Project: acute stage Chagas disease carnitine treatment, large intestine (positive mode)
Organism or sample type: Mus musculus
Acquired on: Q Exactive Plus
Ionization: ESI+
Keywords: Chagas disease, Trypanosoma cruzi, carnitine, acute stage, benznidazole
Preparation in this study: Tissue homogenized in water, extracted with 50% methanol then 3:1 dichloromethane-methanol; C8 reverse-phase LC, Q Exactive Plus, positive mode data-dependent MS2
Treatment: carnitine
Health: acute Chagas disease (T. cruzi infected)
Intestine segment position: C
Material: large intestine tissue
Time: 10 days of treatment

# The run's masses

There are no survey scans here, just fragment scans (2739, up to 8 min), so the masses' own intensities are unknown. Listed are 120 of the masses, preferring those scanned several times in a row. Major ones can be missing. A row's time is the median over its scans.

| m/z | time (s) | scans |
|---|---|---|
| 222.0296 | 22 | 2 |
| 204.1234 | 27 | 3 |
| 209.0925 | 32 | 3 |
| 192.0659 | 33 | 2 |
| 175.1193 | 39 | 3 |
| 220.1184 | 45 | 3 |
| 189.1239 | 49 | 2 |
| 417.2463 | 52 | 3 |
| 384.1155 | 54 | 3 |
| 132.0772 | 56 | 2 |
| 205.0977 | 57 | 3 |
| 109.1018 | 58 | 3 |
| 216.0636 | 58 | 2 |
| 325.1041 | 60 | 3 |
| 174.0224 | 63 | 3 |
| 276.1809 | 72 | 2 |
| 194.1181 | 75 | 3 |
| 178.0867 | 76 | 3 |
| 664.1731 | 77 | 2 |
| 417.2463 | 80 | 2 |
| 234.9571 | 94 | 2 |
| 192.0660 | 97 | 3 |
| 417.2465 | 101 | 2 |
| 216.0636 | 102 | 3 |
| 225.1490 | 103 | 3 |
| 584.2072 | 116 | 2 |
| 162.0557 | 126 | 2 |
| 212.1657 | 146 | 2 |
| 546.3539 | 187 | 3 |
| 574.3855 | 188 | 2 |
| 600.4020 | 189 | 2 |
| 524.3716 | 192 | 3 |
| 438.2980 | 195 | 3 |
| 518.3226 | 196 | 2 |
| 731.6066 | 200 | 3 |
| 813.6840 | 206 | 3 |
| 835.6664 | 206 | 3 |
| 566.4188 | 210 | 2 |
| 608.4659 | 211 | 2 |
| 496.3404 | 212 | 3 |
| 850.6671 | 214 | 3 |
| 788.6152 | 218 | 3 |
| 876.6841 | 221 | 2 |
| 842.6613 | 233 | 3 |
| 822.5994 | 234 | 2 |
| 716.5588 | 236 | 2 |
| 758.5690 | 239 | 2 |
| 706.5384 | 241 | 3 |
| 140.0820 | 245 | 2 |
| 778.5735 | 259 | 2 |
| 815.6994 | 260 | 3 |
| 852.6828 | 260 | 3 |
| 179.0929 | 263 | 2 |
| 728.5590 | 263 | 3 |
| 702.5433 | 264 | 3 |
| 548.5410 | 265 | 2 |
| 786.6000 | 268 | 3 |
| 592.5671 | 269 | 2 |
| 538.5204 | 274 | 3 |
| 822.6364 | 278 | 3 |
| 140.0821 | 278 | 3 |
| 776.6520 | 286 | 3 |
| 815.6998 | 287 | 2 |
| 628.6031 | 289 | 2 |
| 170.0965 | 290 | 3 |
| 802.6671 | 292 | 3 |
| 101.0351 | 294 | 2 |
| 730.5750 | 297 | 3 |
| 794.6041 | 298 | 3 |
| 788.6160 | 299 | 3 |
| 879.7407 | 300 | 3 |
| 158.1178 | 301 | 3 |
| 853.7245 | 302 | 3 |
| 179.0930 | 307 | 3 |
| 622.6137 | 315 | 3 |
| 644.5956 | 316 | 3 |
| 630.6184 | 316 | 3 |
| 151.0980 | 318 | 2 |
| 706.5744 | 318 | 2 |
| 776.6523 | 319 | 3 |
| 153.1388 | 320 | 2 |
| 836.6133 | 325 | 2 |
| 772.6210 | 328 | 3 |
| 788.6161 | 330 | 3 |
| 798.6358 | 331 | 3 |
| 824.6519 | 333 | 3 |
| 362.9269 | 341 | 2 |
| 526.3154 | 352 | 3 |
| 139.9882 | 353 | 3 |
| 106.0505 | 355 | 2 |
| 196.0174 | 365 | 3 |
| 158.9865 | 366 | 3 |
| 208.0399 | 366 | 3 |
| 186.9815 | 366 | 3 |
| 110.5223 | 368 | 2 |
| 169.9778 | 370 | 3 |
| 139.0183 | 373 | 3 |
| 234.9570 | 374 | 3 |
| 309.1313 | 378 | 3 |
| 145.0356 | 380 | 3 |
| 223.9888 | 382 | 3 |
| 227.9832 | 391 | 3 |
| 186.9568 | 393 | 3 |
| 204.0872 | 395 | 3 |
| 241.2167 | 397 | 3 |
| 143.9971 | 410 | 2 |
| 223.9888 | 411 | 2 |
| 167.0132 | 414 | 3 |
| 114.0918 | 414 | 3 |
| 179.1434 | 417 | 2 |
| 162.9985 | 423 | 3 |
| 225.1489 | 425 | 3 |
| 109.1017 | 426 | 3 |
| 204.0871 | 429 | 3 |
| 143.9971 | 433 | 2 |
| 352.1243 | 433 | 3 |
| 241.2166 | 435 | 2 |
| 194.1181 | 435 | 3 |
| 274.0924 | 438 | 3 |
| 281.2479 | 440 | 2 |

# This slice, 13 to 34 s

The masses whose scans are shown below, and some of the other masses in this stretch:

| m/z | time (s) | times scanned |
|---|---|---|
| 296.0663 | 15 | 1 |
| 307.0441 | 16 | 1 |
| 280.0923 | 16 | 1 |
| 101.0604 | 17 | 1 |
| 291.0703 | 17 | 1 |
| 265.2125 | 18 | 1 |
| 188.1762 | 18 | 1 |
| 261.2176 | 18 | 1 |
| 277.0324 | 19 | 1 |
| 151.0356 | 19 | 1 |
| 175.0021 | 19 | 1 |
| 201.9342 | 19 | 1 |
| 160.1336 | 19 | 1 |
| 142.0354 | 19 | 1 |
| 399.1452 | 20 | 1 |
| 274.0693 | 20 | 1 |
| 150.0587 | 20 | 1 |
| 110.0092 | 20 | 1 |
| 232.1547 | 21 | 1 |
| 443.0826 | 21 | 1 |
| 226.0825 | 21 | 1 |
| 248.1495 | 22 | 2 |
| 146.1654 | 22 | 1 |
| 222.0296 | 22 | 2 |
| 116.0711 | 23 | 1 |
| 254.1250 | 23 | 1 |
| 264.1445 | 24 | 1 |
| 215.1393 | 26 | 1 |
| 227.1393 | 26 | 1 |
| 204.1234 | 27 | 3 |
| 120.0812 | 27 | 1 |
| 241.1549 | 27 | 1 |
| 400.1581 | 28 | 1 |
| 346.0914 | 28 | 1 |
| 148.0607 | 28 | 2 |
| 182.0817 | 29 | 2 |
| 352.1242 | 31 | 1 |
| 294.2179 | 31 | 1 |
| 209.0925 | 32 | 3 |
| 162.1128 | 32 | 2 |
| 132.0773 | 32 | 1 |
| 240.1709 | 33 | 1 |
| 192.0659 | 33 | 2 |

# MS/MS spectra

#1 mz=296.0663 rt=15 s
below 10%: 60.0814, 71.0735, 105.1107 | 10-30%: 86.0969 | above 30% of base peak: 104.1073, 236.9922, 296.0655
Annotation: [M+K]+ of C8H20NO6P: Glycero-3-phosphocholine, C[N+](C)(C)CCOP(=O)([O-])OCC(O)CO. Confidence 0.95. Class: Glycerophospholipids.
Possible structures for C8H20NO6P [M+K]+ (probability):
Glycero-3-phosphocholine, C[N+](C)(C)CCOP(=O)([O-])OCC(O)CO (95%)
other (5%)
Peaks:
60.0814 C3H10N+ protonated trimethylamine
86.0969 C5H12N+
104.1073 C5H14NO+ choline
236.9922 C5H11KO6P+ (piece *CCOP(=O)([O-])OCC(O)CO)
296.0655 C8H20KNO6P+ precursor

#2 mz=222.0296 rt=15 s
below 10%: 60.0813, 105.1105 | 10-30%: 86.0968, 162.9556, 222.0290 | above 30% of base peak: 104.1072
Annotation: The ion is C5H14KNO4P+. This ion alone may not settle the call. Confidence 0.97.
Peaks:
86.0968 C5H12N+
104.1072 C5H14NO+
162.9556 C2H5KO4P+
222.0290 C5H14KNO4P+ precursor

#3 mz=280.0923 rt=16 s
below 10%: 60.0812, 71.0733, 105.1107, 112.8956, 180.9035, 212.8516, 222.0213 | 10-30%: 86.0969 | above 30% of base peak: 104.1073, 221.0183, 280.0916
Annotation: Comes out with scan 1, and the two masses fit one molecule, C8H20NO6P, as [M+K]+ there and [M+Na]+ here. [M+Na]+ of Glycero-3-phosphocholine (C8H20NO6P); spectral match. C[N+](C)(C)CCOP(=O)([O-])OCC(O)CO.
Peaks:
60.0812 C3H10N+ protonated trimethylamine
86.0969 C5H12N+
104.1073 C5H14NO+ choline
221.0183 C5H11NaO6P+ (piece *CCOP(=O)([O-])OCC(O)CO)
280.0916 C8H20NNaO6P+ precursor

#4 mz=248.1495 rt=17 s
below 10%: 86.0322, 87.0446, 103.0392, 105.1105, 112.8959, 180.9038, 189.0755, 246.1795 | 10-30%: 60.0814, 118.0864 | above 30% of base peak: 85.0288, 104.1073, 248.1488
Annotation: acylcarnitine; CAR 4:0;O; C11H21NO5; [M+H]+.
Peaks:
60.0814 C3H10N+
85.0288 C4H5O2+
103.0392 C4H7O3+
104.1073 C5H14NO+
118.0864 C5H12NO2+
189.0755 C8H13O5+
248.1488 C11H22NO5+ precursor

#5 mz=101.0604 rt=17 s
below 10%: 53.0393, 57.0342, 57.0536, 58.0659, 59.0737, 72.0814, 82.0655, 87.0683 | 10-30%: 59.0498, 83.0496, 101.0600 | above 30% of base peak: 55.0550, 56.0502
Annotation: C5H9O2+; most likely C5H8O2 as [M+H]+. No structure assigned. Confidence 0.98.
Possible structures for C5H8O2 [M+H]+ (probability):
5-valerolactone, O=C1CCCCO1 (49%)
4-pentenoic acid, C=CCCC(=O)O (5%)
Gamma-Valerolactone, CC1CCC(=O)O1 (5%)
Glutaraldehyde, O=CCCCC=O (3%)
other (38%)
Peaks:
55.0550 C4H7+
57.0342 C3H5O+
59.0498 C3H7O+
83.0496 C5H7O+
101.0600 C5H9O2+ precursor

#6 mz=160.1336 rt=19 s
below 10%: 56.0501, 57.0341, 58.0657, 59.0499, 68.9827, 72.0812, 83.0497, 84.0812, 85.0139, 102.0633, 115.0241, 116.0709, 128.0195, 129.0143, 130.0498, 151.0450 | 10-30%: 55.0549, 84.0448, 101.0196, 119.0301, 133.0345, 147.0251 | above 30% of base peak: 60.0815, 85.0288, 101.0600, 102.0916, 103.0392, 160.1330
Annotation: [M]+ of C8H18NO2; best candidate, uncertain: (2-hydroxy-4-oxopentyl)-trimethylazanium, CC(=O)CC(O)C[N+](C)(C)C. Confidence 0.54.
Possible structures (probability):
(2-hydroxy-4-oxopentyl)-trimethylazanium, CC(=O)CC(O)C[N+](C)(C)C as [M]+ (54%)
4-aminovaleric acid betaine, CC(CCC(=O)[O-])[N+](C)(C)C as [M+H]+ (4%)
other (42%)
Peaks:
55.0549 C4H7+
56.0501 C3H6N+
57.0341 C3H5O+
59.0499 C3H7O+
60.0815 C3H10N+
72.0812 C4H10N+
83.0497 C5H7O+
84.0448 C4H6NO+
84.0812 C5H10N+
85.0288 C4H5O2+
101.0600 C5H9O2+
102.0916 C5H12NO+
116.0709 C5H10NO2+
160.1330 C8H18NO2+ precursor

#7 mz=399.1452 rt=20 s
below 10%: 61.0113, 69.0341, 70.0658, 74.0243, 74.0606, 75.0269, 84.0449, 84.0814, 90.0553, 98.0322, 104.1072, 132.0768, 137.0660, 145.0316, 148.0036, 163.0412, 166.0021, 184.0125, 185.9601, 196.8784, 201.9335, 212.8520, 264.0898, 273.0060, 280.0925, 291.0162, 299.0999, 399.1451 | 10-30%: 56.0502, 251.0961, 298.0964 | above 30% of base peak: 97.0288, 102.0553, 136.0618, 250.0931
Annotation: Putatively S-adenosyl-L-methionine (C15H23N6O5S, [M]+): C[S+](CCC(N)C(=O)O)CC1OC(n2cnc3c(N)ncnc32)C(O)C1O No standard was run, so an isomer is possible.
Peaks:
56.0502 C3H6N+
61.0113 C2H5S+
69.0341 C4H5O+
74.0243 C2H4NO2+
74.0606 C3H8NO+
75.0269 C3H7S+
84.0449 C4H6NO+
97.0288 C5H5O2+
102.0553 C4H8NO2+ (piece *CCC(N)C(=O)O)
136.0618 C5H6N5+ protonated adenine
145.0316 C6H9O2S+
250.0931 C10H12N5O3+ (piece *CC1OC(n2cnc3c(N)ncnc32)C(O)C1O)
298.0964 C11H16N5O3S+
399.1451 C15H23N6O5S+ precursor

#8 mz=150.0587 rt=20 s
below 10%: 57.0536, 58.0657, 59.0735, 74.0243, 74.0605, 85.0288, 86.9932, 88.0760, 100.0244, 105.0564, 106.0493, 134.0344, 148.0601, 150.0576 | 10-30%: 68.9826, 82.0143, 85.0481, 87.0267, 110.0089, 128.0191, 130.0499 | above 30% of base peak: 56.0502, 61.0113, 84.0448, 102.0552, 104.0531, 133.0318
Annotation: Level 3: C5H11NO2S | [M+H]+ | Methionine or isomer | CSCCC(N)C(=O)O.
Peaks:
56.0502 C3H6N+
61.0113 C2H5S+
74.0243 C2H4NO2+
74.0605 C3H8NO+
84.0448 C4H6NO+
85.0288 C4H5O2+
87.0267 C4H7S+
102.0552 C4H8NO2+
104.0531 C4H10NS+
133.0318 C5H9O2S+
150.0576 C5H12NO2S+ precursor

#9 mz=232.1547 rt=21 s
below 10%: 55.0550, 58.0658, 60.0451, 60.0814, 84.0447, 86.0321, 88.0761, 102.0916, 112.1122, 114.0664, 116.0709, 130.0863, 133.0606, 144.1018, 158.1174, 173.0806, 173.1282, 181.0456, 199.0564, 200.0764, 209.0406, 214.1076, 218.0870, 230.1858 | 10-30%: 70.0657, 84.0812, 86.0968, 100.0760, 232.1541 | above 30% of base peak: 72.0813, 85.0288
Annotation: acylcarnitine; CAR 4:0; C11H21NO4; [M+H]+. The spectrum gives chain length, not branching or attachment site.
Peaks:
60.0814 C3H10N+
70.0657 C4H8N+
72.0813 C4H10N+
84.0812 C5H10N+
85.0288 C4H5O2+
86.0968 C5H12N+
88.0761 C4H10NO+
100.0760 C5H10NO+
102.0916 C5H12NO+
130.0863 C6H12NO2+
144.1018 C7H14NO2+
158.1174 C8H16NO2+
173.0806 C8H13O4+
232.1541 C11H22NO4+ precursor

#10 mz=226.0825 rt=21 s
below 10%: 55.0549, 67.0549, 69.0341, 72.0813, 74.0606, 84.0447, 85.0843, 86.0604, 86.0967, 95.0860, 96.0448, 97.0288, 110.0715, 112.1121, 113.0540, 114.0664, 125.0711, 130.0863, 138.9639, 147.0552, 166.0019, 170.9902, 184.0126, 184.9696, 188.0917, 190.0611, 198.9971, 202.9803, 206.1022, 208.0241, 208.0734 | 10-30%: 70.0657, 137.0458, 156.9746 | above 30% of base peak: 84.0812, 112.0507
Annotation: C9H12N3O4+; most likely C9H11N3O4 as [M+H]+. No structure assigned. Confidence 0.71.
Possible structures for C9H11N3O4 [M+H]+ (probability):
Ancitabine, N=c1ccn2c(n1)OC1C(O)C(CO)OC12 (9%)
3'-deoxy-3',4'-didehydro-cytidine, Nc1ccn(C2OC(CO)=CC2O)c(=O)n1 (8%)
N=c1ccn2c(n1)OCC1C(O)C(O)OC12 (5%)
other (78%)
Peaks:
55.0549 C4H7+
70.0657 C4H8N+
84.0812 C5H10N+
96.0448 C5H6NO+
110.0715 C5H8N3+
112.0507 C4H6N3O+
114.0664 C4H8N3O+
125.0711 C6H9N2O+
190.0611 C9H8N3O2+

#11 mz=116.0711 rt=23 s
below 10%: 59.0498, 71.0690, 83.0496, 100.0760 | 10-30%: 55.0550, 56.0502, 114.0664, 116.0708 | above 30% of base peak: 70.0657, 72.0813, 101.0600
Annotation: C5H10NO2+; most likely C5H9NO2 as [M+H]+. No structure assigned. Confidence 0.93.
Possible structures for C5H9NO2 [M+H]+ (probability):
Proline, O=C(O)C1CCCN1 (16%)
2-imino-3-methylbutanoic acid, CC(C)C(=N)C(=O)O (4%)
2-(prop-1-enylamino)acetic acid, CC=CNCC(=O)O (3%)
other (77%)
Peaks:
55.0550 C4H7+
56.0502 C3H6N+
59.0498 C3H7O+
70.0657 C4H8N+
72.0813 C4H10N+

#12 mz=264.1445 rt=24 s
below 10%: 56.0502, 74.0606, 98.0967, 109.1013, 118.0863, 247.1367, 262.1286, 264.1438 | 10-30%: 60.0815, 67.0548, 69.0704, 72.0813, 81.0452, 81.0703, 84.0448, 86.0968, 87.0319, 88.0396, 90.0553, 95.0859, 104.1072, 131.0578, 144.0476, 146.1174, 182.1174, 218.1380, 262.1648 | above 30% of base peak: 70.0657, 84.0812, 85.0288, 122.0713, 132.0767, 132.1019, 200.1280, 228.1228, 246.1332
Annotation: Level 3: CAR 4:0;O2 | C11H21NO6 | [M+H]+.
Peaks:
56.0502 C3H6N+
60.0815 C3H10N+
67.0548 C5H7+
69.0704 C5H9+
70.0657 C4H8N+
72.0813 C4H10N+
74.0606 C3H8NO+
81.0703 C6H9+
84.0448 C4H6NO+
84.0812 C5H10N+
85.0288 C4H5O2+
86.0968 C5H12N+
88.0396 C3H6NO2+
90.0553 C3H8NO2+
95.0859 C7H11+
98.0967 C6H12N+
104.1072 C5H14NO+
109.1013 C8H13+
118.0863 C5H12NO2+
132.1019 C6H14NO2+
146.1174 C7H16NO2+
182.1174 C10H16NO2+
200.1280 C10H18NO3+
228.1228 C11H18NO4+
246.1332 C11H20NO5+
264.1438 C11H22NO6+ precursor

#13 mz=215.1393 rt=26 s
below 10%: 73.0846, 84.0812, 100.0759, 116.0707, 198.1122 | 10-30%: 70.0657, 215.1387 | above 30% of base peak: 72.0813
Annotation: C10H19N2O3+; most likely C10H18N2O3 as [M+H]+. No structure assigned. Confidence 0.95.
Peaks:
70.0657 C4H8N+
72.0813 C4H10N+
84.0812 C5H10N+
198.1122 C10H16NO3+
215.1387 C10H19N2O3+ precursor

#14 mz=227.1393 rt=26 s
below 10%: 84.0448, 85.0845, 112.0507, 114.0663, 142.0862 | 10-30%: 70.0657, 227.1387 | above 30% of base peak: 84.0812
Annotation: C11H19N2O3+; most likely C11H18N2O3 as [M+H]+. No structure assigned. Confidence 0.95. Class: Carboxylic acids and derivatives.
Peaks:
70.0657 C4H8N+
84.0812 C5H10N+
142.0862 C7H12NO2+
227.1387 C11H19N2O3+ precursor

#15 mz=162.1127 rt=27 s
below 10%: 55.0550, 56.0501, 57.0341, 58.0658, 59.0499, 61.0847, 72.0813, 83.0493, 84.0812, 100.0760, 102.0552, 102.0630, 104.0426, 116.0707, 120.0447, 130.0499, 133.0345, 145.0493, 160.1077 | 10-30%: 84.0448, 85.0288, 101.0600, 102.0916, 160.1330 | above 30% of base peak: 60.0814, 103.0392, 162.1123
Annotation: The ion is C7H16NO3+. Confidence 1.00.
Peaks:
55.0550 C4H7+
56.0501 C3H6N+
59.0499 C3H7O+
60.0814 C3H10N+
83.0493 C5H7O+
84.0448 C4H6NO+
85.0288 C4H5O2+
100.0760 C5H10NO+
101.0600 C5H9O2+
102.0916 C5H12NO+
103.0392 C4H7O3+
116.0707 C5H10NO2+
162.1123 C7H16NO3+ precursor

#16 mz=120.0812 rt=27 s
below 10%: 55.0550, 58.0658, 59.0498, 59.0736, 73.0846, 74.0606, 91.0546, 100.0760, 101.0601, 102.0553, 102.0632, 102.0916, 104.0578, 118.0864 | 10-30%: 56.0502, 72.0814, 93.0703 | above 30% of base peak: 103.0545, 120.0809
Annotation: The ion is C8H10N+. Confidence 0.96.
Peaks:
55.0550 C4H7+
56.0502 C3H6N+
91.0546 C7H7+
93.0703 C7H9+
103.0545 C8H7+
120.0809 C8H10N+ precursor

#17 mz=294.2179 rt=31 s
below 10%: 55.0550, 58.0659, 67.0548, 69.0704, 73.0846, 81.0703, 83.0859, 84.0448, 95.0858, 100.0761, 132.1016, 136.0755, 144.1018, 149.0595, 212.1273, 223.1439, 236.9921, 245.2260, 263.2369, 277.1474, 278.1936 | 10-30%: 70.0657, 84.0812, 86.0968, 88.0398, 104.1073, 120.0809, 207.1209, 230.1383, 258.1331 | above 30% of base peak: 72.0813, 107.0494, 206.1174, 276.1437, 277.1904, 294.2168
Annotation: C16H28N3O2+; most likely C16H27N3O2 as [M+H]+. No structure assigned. Confidence 0.93.
Possible structures for C16H27N3O2 [M+H]+ (probability):
NCCCCNCCCNC(=O)CCc1ccc(O)cc1 (in silico) (9%)
NCCCNCCCCNC(=O)CCc1ccc(O)cc1 (in silico) (3%)
other (88%)
Peaks:
55.0550 C4H7+
58.0659 C3H8N+
67.0548 C5H7+
69.0704 C5H9+
70.0657 C4H8N+
72.0813 C4H10N+
81.0703 C6H9+
83.0859 C6H11+
84.0448 C4H6NO+
84.0812 C5H10N+
86.0968 C5H12N+
88.0398 C3H6NO2+
95.0858 C7H11+
100.0761 C5H10NO+
104.1073 C5H14NO+
107.0494 C7H7O+
120.0809 C8H10N+
132.1016 C6H14NO2+
136.0755 C8H10NO+
144.1018 C7H14NO2+
149.0595 C9H9O2+
206.1174 C12H16NO2+
223.1439 C12H19N2O2+
294.2168 C16H28N3O2+ precursor

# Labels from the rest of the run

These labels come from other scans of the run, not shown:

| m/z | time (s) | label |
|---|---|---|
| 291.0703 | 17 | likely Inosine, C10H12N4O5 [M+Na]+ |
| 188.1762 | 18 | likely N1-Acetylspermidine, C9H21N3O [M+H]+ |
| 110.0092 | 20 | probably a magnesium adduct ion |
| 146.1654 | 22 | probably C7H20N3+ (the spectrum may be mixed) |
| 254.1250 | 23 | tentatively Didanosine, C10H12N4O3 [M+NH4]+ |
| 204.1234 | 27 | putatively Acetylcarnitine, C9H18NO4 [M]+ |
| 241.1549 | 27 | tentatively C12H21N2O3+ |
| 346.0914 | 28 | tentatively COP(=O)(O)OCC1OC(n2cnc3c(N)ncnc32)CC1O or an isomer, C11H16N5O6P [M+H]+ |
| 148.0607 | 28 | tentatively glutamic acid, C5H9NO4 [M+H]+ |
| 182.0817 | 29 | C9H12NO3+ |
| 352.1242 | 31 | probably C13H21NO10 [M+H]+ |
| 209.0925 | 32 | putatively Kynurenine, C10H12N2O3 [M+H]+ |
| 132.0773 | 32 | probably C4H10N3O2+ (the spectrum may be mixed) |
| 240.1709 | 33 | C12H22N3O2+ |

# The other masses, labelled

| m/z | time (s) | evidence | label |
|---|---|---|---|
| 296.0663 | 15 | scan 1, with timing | probably [M+K]+ of the molecule that gives 280.0923 (putatively Glycero-3-phosphocholine) |
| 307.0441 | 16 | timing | probably [M+K]+ of the molecule that gives 291.0703 (likely Inosine) |
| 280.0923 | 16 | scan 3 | putatively Glycero-3-phosphocholine, C8H20NO6P [M+Na]+ |
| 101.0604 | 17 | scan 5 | probably C5H8O2 [M+H]+ |
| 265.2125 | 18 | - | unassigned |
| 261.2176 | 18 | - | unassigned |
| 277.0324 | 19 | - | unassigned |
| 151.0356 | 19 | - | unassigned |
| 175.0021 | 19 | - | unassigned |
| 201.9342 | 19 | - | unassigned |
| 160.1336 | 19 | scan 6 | tentatively (2-hydroxy-4-oxopentyl)-trimethylazanium, C8H18NO2 [M]+ |
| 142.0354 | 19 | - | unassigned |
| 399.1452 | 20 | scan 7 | putatively S-adenosyl-L-methionine, C15H23N6O5S [M]+ |
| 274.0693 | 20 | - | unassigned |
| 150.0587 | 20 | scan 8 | tentatively Methionine or an isomer, C5H11NO2S [M+H]+ |
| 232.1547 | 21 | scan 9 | CAR 4:0, C11H21NO4 [M+H]+ |
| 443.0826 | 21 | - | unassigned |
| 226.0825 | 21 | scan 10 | probably C9H11N3O4 [M+H]+ |
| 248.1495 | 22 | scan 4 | CAR 4:0;O, C11H21NO5 [M+H]+ |
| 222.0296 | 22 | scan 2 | probably C5H14KNO4P+ |
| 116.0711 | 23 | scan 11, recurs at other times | probably C5H9NO2 [M+H]+ (perhaps background, or a peak's tail) |
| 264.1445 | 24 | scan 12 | CAR 4:0;O2, C11H21NO6 [M+H]+ |
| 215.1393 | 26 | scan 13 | probably C10H18N2O3 [M+H]+ |
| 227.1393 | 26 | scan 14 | probably C11H18N2O3 [M+H]+ |
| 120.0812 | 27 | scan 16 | C8H10N+ |
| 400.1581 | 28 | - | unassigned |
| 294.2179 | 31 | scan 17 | probably C16H27N3O2 [M+H]+ |
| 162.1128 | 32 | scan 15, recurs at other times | C7H16NO3+ (perhaps background, or a peak's tail) |
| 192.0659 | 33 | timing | probably [M+H-NH3]+ of the molecule that gives 209.0925 (putatively Kynurenine) |

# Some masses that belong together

- At 16 s, 2 masses probably come from one molecule, putatively Glycero-3-phosphocholine (C8H20NO6P): 280.0923 [M+Na]+ and 296.0663 [M+K]+.
- At 17 s, 2 masses probably come from one molecule, likely Inosine (C10H12N4O5): 291.0703 [M+Na]+ and 307.0441 [M+K]+.
- At 32 s, 2 masses probably come from one molecule, putatively Kynurenine (C10H12N2O3): 209.0925 [M+H]+ and 192.0659 [M+H-NH3]+.